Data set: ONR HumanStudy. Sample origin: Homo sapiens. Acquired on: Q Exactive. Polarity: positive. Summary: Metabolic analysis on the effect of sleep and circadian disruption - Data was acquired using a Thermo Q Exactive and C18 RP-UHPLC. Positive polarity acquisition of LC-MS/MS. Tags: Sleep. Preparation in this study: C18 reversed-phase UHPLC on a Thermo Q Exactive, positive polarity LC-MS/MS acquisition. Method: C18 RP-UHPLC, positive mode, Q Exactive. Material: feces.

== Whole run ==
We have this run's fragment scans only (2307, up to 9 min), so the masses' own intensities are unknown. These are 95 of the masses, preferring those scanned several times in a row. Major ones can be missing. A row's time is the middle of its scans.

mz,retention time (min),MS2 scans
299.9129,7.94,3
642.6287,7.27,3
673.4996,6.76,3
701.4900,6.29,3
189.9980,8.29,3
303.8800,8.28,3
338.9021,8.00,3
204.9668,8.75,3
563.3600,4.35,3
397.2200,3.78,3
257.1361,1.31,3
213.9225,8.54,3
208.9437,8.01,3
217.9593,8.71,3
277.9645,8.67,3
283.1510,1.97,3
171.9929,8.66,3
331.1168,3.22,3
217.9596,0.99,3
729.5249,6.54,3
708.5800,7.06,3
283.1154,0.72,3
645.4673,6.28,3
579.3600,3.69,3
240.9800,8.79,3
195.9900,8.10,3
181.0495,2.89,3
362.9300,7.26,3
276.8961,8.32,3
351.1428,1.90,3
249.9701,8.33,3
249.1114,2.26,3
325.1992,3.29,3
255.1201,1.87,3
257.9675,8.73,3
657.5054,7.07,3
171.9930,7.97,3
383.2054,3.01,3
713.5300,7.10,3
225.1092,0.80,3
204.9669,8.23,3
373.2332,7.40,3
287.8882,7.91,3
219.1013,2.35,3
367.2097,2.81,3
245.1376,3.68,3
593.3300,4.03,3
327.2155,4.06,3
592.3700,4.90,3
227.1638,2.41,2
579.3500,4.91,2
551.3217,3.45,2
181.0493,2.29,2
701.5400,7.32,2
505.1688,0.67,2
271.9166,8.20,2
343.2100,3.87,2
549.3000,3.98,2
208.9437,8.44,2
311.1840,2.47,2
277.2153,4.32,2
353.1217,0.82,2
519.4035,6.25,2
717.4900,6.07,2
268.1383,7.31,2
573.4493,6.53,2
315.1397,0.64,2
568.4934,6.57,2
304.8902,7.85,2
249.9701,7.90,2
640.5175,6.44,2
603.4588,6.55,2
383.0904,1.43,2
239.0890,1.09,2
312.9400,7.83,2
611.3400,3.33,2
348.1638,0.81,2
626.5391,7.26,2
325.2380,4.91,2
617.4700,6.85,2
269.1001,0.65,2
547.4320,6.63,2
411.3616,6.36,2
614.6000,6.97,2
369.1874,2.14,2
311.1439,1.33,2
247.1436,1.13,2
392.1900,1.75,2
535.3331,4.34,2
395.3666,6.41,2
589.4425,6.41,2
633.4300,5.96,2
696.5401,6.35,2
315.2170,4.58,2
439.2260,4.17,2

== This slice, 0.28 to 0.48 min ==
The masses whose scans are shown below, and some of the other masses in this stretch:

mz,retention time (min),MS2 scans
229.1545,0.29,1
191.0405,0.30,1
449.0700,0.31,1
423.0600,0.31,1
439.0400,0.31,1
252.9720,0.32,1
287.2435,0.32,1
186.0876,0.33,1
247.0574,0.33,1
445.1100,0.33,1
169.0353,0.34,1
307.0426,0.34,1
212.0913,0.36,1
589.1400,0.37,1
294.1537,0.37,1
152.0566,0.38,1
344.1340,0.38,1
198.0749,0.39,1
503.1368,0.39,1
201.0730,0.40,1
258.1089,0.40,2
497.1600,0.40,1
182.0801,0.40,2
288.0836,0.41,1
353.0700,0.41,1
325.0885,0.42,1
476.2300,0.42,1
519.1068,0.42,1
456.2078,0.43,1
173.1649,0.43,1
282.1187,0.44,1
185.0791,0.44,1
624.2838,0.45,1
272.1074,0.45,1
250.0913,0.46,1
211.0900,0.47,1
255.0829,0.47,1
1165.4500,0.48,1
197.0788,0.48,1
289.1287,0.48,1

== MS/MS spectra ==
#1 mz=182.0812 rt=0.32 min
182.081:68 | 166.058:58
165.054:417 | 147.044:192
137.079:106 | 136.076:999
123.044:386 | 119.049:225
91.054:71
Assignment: Level 2: Tyrosine | C9H11NO3 | [M+H]+ | NC(Cc1ccc(O)cc1)C(=O)O Regioisomers cannot be ruled out by MS2. Compound class: Carboxylic acids and derivatives.
Fragment ions:
- 182.081 C9H12NO3+ (precursor)
- 165.054 C9H9O3+
- 147.044 C9H7O2+
- 136.076 C8H10NO+
- 123.044 C7H7O2+
- 119.049 C8H7O+
- 91.054 C7H7+

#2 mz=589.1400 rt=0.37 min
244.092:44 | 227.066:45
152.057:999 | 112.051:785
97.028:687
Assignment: Tentatively Nc1ccn(C2OC(COP(=O)(O)OC3C(CO)OC(n4cnc5c(=O)[nH]c(N)nc54)C3O)C(O)C2O)c(=O)n1 or a related isomer (C19H25N8O12P, [M+H]+). Likely class: Pyrimidine nucleotides.
Fragment ions:
- 152.057 C5H6N5O+
- 112.051 C4H6N3O+
- 97.028 C5H5O2+
Ranked candidates for C19H25N8O12P [M+H]+:
- Nc1ccn(C2OC(COP(=O)(O)OC3C(CO)OC(n4cnc5c(=O)[nH]c(N)nc54)C3O)C(O)C2O)c(=O)n1: 0.16
- Nc1ccn(C2OC(CO)C(OP(=O)(O)OCC3OC(n4cnc5c(=O)[nH]c(N)nc54)C(O)C3O)C2O)c(=O)n1: 0.06
- N=c1ccn(C2OC(CO)C(O)C2OP(=O)(O)OCC2OC(n3cnc4c(O)nc(=N)[nH]c43)C(O)C2O)c(O)n1: 0.03
- something else: 0.75

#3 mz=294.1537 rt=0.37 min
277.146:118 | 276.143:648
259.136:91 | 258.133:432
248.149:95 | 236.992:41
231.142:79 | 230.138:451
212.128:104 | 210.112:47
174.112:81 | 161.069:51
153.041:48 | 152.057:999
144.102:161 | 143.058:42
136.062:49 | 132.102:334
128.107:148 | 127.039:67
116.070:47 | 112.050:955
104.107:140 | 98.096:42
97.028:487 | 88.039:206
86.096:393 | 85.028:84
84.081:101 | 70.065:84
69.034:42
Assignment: Likely formula C12H23NO7 ([M+H]+, ion C12H24NO7+).
Fragment ions:
- 276.143 C12H22NO6+
- 258.133 C12H20NO5+
- 248.149 C11H22NO5+
- 230.138 C11H20NO4+
- 212.128 C11H18NO3+
- 210.112 C11H16NO3+
- 174.112 C8H16NO3+
- 152.057 C4H10NO5+
- 144.102 C7H14NO2+
- 136.062 C4H10NO4+
- 132.102 C6H14NO2+
- 128.107 C7H14NO+
- 127.039 C6H7O3+
- 116.070 C5H10NO2+
- 104.107 C5H14NO+
- 98.096 C6H12N+
- 97.028 C5H5O2+
- 88.039 C3H6NO2+
- 86.096 C5H12N+
- 85.028 C4H5O2+
- 84.081 C5H10N+
- 70.065 C4H8N+
- 69.034 C4H5O+

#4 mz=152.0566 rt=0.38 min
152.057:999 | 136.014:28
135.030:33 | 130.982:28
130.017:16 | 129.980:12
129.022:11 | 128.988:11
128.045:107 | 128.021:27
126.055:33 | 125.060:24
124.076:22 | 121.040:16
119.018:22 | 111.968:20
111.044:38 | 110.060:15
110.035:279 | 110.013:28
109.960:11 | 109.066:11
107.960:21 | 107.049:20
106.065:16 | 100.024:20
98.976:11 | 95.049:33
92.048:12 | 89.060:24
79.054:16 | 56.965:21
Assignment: Composition C5H6N5O+; not identified further.
Fragment ions:
- 152.057 C5H6N5O+ (precursor)
- 135.030 C5H3N4O+
- 110.035 C4H4N3O+

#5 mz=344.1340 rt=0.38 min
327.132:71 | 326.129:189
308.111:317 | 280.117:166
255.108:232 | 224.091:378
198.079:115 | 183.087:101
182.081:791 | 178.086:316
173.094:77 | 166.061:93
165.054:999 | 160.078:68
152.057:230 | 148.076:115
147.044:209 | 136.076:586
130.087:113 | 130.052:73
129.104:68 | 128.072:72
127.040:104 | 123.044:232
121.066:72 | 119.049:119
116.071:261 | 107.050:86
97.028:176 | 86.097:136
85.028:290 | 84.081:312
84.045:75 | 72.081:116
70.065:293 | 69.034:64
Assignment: Likely formula C15H21NO8 ([M+H]+, ion C15H22NO8+). Likely class: Carboxylic acids and derivatives.
Fragment ions:
- 308.111 C15H18NO6+
- 280.117 C14H18NO5+
- 255.108 C9H19O8+
- 224.091 C11H14NO4+
- 182.081 C9H12NO3+
- 178.086 C10H12NO2+
- 165.054 C9H9O3+
- 148.076 C9H10NO+
- 147.044 C9H7O2+
- 136.076 C8H10NO+
- 130.087 C6H12NO2+
- 123.044 C7H7O2+
- 121.066 C8H9O+
- 119.049 C8H7O+
- 116.071 C5H10NO2+
- 107.050 C7H7O+
- 97.028 C5H5O2+
- 86.097 C5H12N+
- 85.028 C4H5O2+
- 84.081 C5H10N+
- 84.045 C4H6NO+
- 72.081 C4H10N+
- 70.065 C4H8N+
- 69.034 C4H5O+
Ranked candidates for C15H21NO8 [M+H]+:
- O=C(O)C(Cc1ccc(O)cc1)NC1OC(CO)C(O)C(O)C1O: 0.10
- N-Fructosyl tyrosine, O=C(O)C(Cc1ccc(O)cc1)NCC1(O)OC(CO)C(O)C1O: 0.08
- N-(1-deoxy-fructopyranos-1-yl)-tyrosine betaine, O=C(O)C(Cc1ccc(O)cc1)NCC1(O)OCC(O)C(O)C1O: 0.08
- O=C(O)C(Cc1ccc(O)cc1)NC1(CO)OC(CO)C(O)C1O: 0.05
- O=CC(NC(Cc1ccc(O)cc1)C(=O)O)C(O)C(O)C(O)CO (in silico): 0.03
- something else: 0.66

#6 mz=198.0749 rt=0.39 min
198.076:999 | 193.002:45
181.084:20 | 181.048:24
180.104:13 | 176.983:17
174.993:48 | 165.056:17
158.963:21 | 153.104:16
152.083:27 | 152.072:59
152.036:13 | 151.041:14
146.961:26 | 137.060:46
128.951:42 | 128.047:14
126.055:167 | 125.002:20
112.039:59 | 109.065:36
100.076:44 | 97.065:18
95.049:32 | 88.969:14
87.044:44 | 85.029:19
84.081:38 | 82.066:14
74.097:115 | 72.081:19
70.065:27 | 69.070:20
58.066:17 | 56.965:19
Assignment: Best ion formula, uncertain: C9H12NO4+.
Fragment ions:
- 198.076 C9H12NO4+ (precursor)
- 181.048 C9H9O4+
- 137.060 C8H9O2+
- 126.055 C6H8NO2+
- 112.039 C5H6NO2+
- 109.065 C7H9O+
- 100.076 C5H10NO+
- 97.065 C6H9O+
- 95.049 C6H7O+
- 87.044 C4H7O2+
- 85.029 C4H5O2+
- 84.081 C5H10N+
- 82.066 C5H8N+
- 70.065 C4H8N+
- 69.070 C5H9+
- 58.066 C3H8N+

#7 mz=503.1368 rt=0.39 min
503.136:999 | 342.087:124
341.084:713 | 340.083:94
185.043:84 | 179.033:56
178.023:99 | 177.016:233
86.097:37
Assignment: Likely formula C19H28O14 ([M+Na]+, ion C19H28NaO14+). Likely class: Organooxygen compounds.
Fragment ions:
- 503.136 C19H28NaO14+ (precursor)
- 341.084 C13H18NaO9+
- 185.043 C6H10NaO5+
- 179.033 C9H7O4+
- 177.016 C7H6NaO4+
Ranked candidates for C19H28O14 [M+Na]+:
- COc1cc(O)cc(OC2OC(CO)C(O)C(O)C2O)c1OC1OC(CO)C(O)C(O)C1O (in silico): 0.11
- COc1c(OC2OC(CO)C(O)C(O)C2O)ccc(OC2OC(CO)C(O)C(O)C2O)c1O (in silico): 0.04
- COc1cc(OC2OC(CO)C(O)C(O)C2O)cc(O)c1OC1OC(CO)C(O)C(O)C1O (in silico): 0.04
- something else: 0.81

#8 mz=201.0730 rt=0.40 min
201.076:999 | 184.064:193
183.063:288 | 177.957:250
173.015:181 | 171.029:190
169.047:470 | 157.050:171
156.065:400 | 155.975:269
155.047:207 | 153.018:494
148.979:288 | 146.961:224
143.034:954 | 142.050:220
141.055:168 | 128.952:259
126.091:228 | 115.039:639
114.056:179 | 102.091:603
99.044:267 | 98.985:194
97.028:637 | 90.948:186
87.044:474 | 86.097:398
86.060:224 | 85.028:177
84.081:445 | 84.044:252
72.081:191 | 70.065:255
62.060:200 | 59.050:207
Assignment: Mass differences fit H2O to 183.063, CH4O to 169.047. Fragments with one fitting formula: 142.050 C6H8NO3+, 87.044 C4H7O2+, 84.044 C4H6NO+, 70.065 C4H8N+, 59.050 C3H7O+.

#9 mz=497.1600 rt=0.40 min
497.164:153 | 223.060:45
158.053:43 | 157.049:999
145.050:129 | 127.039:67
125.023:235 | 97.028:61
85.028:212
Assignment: Best ion formula, uncertain: C18H34KO13+. This ion alone may not settle the call.
Fragment ions:
- 497.164 C18H34KO13+ (precursor)
- 223.060 C11H11O5+
- 157.049 C7H9O4+
- 145.050 C6H9O4+
- 127.039 C6H7O3+
- 125.023 C6H5O3+
- 97.028 C5H5O2+
- 85.028 C4H5O2+

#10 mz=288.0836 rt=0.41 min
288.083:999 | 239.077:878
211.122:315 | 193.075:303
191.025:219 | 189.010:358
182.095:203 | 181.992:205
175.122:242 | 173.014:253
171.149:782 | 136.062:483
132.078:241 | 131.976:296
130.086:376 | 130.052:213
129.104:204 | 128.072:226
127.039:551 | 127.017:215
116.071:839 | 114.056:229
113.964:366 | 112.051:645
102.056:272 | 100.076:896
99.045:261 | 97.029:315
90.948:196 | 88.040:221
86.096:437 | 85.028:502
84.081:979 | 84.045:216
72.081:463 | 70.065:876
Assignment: Mass differences fit C6H8O6 to 112.051. Fragments with one fitting formula: 116.071 C5H10NO2+, 114.056 C5H8NO2+, 102.056 C4H8NO2+, 99.045 C5H7O2+, 97.029 C5H5O2+, 88.040 C3H6NO2+, 86.096 C5H12N+, 85.028 C4H5O2+, 84.081 C5H10N+, 84.045 C4H6NO+, 72.081 C4H10N+, 70.065 C4H8N+. Ranked ion formulas (unconfirmed): C8H19NO8P+ 0.25.

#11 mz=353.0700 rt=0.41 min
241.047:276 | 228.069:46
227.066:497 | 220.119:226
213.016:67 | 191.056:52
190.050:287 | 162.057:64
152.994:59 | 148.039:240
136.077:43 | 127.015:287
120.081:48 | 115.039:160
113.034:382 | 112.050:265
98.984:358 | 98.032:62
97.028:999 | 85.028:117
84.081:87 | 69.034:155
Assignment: Fragments with one fitting formula: 115.039 C5H7O3+, 85.028 C4H5O2+, 84.081 C5H10N+. Ranked ion formulas (unconfirmed): C11H14N4NaO8+ 0.10.

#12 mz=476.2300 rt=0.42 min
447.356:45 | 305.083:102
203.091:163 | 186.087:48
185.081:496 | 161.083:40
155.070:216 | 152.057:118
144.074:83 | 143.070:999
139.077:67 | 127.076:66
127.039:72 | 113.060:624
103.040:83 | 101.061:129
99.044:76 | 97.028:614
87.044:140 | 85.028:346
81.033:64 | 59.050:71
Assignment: Likely formula C18H34O13 ([M+NH4]+, ion C18H38NO13+).
Fragment ions:
- 203.091 C9H15O5+
- 185.081 C9H13O4+
- 155.070 C8H11O3+
- 143.070 C7H11O3+
- 127.076 C7H11O2+
- 127.039 C6H7O3+
- 113.060 C6H9O2+
- 103.040 C4H7O3+
- 101.061 C5H9O2+
- 99.044 C5H7O2+
- 97.028 C5H5O2+
- 87.044 C4H7O2+
- 85.028 C4H5O2+
- 81.033 C5H5O+
- 59.050 C3H7O+

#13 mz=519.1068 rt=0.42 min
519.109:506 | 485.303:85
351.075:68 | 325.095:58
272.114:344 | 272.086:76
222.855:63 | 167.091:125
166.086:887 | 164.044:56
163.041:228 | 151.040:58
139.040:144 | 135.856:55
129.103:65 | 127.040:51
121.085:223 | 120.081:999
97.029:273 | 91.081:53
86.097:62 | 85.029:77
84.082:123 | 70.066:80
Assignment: Elutes with scan 7, and the two masses fit one molecule, C19H28O14, as [M+Na]+ there and [M+K]+ here. Without that clue: Fragments with one fitting formula: 129.103 C6H13N2O+, 120.081 C8H10N+, 97.029 C5H5O2+, 86.097 C5H12N+, 85.029 C4H5O2+, 84.082 C5H10N+, 70.066 C4H8N+.

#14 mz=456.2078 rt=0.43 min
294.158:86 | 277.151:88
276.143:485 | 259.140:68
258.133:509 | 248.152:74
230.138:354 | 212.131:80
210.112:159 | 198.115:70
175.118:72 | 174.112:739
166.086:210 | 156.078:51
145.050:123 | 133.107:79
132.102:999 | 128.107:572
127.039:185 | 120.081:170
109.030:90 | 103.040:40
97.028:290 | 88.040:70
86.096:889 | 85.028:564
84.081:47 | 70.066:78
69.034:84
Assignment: Likely formula C18H33NO12 ([M+H]+, ion C18H34NO12+).
Fragment ions:
- 276.143 C12H22NO6+
- 258.133 C12H20NO5+
- 230.138 C11H20NO4+
- 210.112 C11H16NO3+
- 174.112 C8H16NO3+
- 166.086 C9H12NO2+
- 145.050 C6H9O4+
- 132.102 C6H14NO2+
- 128.107 C7H14NO+
- 127.039 C6H7O3+
- 120.081 C8H10N+
- 109.030 C6H5O2+
- 103.040 C4H7O3+
- 97.028 C5H5O2+
- 88.040 C3H6NO2+
- 86.096 C5H12N+
- 85.028 C4H5O2+
- 84.081 C5H10N+
- 70.066 C4H8N+
- 69.034 C4H5O+
Ranked candidates for C18H33NO12 [M+H]+:
- CC(C)CC(NC1OC(CO)C(OC2OC(CO)C(O)C(O)C2O)C(O)C1O)C(=O)O: 0.17
- something else: 0.83

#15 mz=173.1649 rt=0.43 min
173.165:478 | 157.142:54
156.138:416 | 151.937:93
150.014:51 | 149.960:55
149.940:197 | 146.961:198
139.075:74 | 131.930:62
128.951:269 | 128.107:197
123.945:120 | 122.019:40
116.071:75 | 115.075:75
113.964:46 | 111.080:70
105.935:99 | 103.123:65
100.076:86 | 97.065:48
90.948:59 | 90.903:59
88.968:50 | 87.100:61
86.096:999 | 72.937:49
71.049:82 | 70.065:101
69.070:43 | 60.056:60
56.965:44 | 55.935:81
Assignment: Likely formula C9H20N2O ([M+H]+, ion C9H21N2O+). Likely class: Carboximidic acids and derivatives. A better scan would help confirm this.
Fragment ions:
- 173.165 C9H21N2O+ (precursor)
- 156.138 C9H18NO+
- 128.107 C7H14NO+
- 103.123 C5H15N2+
- 100.076 C5H10NO+
- 86.096 C5H12N+
- 71.049 C4H7O+
- 70.065 C4H8N+
- 69.070 C5H9+
Ranked candidates for C9H20N2O [M+H]+:
- N-(5-aminopentyl)butanamide, CCCC(=O)NCCCCCN (in silico): 0.10
- N-(5-aminopentyl)-2-methylpropanamide, CC(C)C(=O)NCCCCCN: 0.05
- something else: 0.85

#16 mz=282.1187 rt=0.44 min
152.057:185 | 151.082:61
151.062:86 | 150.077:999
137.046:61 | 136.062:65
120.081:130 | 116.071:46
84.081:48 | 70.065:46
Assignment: Composition C11H16N5O4+; not identified further. Likely class: Purine nucleosides.
Fragment ions:
- 152.057 C5H6N5O+
- 151.062 C6H7N4O+
- 150.077 C6H8N5+
- 137.046 C5H5N4O+
- 136.062 C5H6N5+
- 120.081 C8H10N+
- 116.071 C5H10NO2+
- 84.081 C5H10N+
- 70.065 C4H8N+

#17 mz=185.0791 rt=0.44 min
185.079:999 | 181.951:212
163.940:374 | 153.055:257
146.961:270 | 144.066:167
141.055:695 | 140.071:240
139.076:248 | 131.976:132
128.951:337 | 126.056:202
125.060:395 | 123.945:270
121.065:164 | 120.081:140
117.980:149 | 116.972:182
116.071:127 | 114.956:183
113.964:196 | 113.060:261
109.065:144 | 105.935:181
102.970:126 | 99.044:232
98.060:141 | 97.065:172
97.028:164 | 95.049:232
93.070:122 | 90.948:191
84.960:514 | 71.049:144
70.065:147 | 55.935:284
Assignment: Fragments with one fitting formula: 144.066 C6H10NO3+, 120.081 C8H10N+, 116.071 C5H10NO2+, 93.070 C7H9+.

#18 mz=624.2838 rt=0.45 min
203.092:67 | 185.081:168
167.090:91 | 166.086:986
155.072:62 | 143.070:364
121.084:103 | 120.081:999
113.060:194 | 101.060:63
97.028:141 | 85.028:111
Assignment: Fragments with one fitting formula: 120.081 C8H10N+, 85.028 C4H5O2+.

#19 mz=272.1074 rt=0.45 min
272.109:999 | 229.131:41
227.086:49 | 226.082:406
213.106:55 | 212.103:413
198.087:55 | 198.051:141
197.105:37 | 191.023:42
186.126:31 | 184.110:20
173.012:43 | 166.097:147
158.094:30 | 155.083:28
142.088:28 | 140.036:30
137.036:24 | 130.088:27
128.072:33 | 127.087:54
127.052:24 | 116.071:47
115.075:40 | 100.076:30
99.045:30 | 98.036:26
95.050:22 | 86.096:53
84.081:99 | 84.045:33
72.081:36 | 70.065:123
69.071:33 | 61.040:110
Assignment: Fragments with one fitting formula: 130.088 C6H12NO2+, 116.071 C5H10NO2+, 100.076 C5H10NO+, 99.045 C5H7O2+, 86.096 C5H12N+, 84.081 C5H10N+, 84.045 C4H6NO+, 72.081 C4H10N+, 70.065 C4H8N+, 69.071 C5H9+.

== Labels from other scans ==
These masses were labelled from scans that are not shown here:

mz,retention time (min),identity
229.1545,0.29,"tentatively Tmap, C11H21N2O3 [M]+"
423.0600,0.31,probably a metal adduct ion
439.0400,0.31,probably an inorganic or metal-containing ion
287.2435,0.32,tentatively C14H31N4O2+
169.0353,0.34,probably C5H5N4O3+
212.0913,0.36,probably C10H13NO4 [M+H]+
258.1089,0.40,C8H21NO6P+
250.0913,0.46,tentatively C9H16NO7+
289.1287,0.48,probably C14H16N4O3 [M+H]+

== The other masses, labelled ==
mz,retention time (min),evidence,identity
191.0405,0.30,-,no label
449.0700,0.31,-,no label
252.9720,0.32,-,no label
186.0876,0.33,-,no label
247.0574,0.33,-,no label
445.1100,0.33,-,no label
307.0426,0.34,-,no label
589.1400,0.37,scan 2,"tentatively Nc1ccn(C2OC(COP(=O)(O)OC3C(CO)OC(n4cnc5c(=O)[nH]c(N)nc54)C3O)C(O)C2O)c(=O)n1 or an isomer, C19H25N8O12P [M+H]+"
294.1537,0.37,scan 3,probably C12H23NO7 [M+H]+
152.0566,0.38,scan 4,C5H6N5O+
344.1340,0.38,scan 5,probably C15H21NO8 [M+H]+
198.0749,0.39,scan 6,tentatively C9H12NO4+
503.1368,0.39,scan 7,probably C19H28O14 [M+Na]+
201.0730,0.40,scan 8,no label
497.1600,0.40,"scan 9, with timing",probably [M+K]+ of the molecule that gives 476.2300 (C18H34O13)
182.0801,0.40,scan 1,"putatively Tyrosine, C9H11NO3 [M+H]+"
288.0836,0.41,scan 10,no label
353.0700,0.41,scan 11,no label
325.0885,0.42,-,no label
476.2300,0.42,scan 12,probably C18H34O13 [M+NH4]+
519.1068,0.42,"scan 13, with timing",probably [M+K]+ of the molecule that gives 503.1368 (C19H28O14)
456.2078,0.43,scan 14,probably C18H33NO12 [M+H]+
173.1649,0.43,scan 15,probably C9H20N2O [M+H]+
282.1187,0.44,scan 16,C11H16N5O4+
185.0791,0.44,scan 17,no label
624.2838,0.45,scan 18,no label
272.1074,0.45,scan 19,no label
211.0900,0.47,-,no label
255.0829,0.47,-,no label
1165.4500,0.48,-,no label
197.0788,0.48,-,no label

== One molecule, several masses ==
- At 0.39 min, 2 masses probably come from one molecule, C19H28O14: 503.1368 [M+Na]+ and 519.1068 [M+K]+.
- At 0.42 min, 2 masses probably come from one molecule, C18H34O13: 476.2300 [M+NH4]+ and 497.1600 [M+K]+.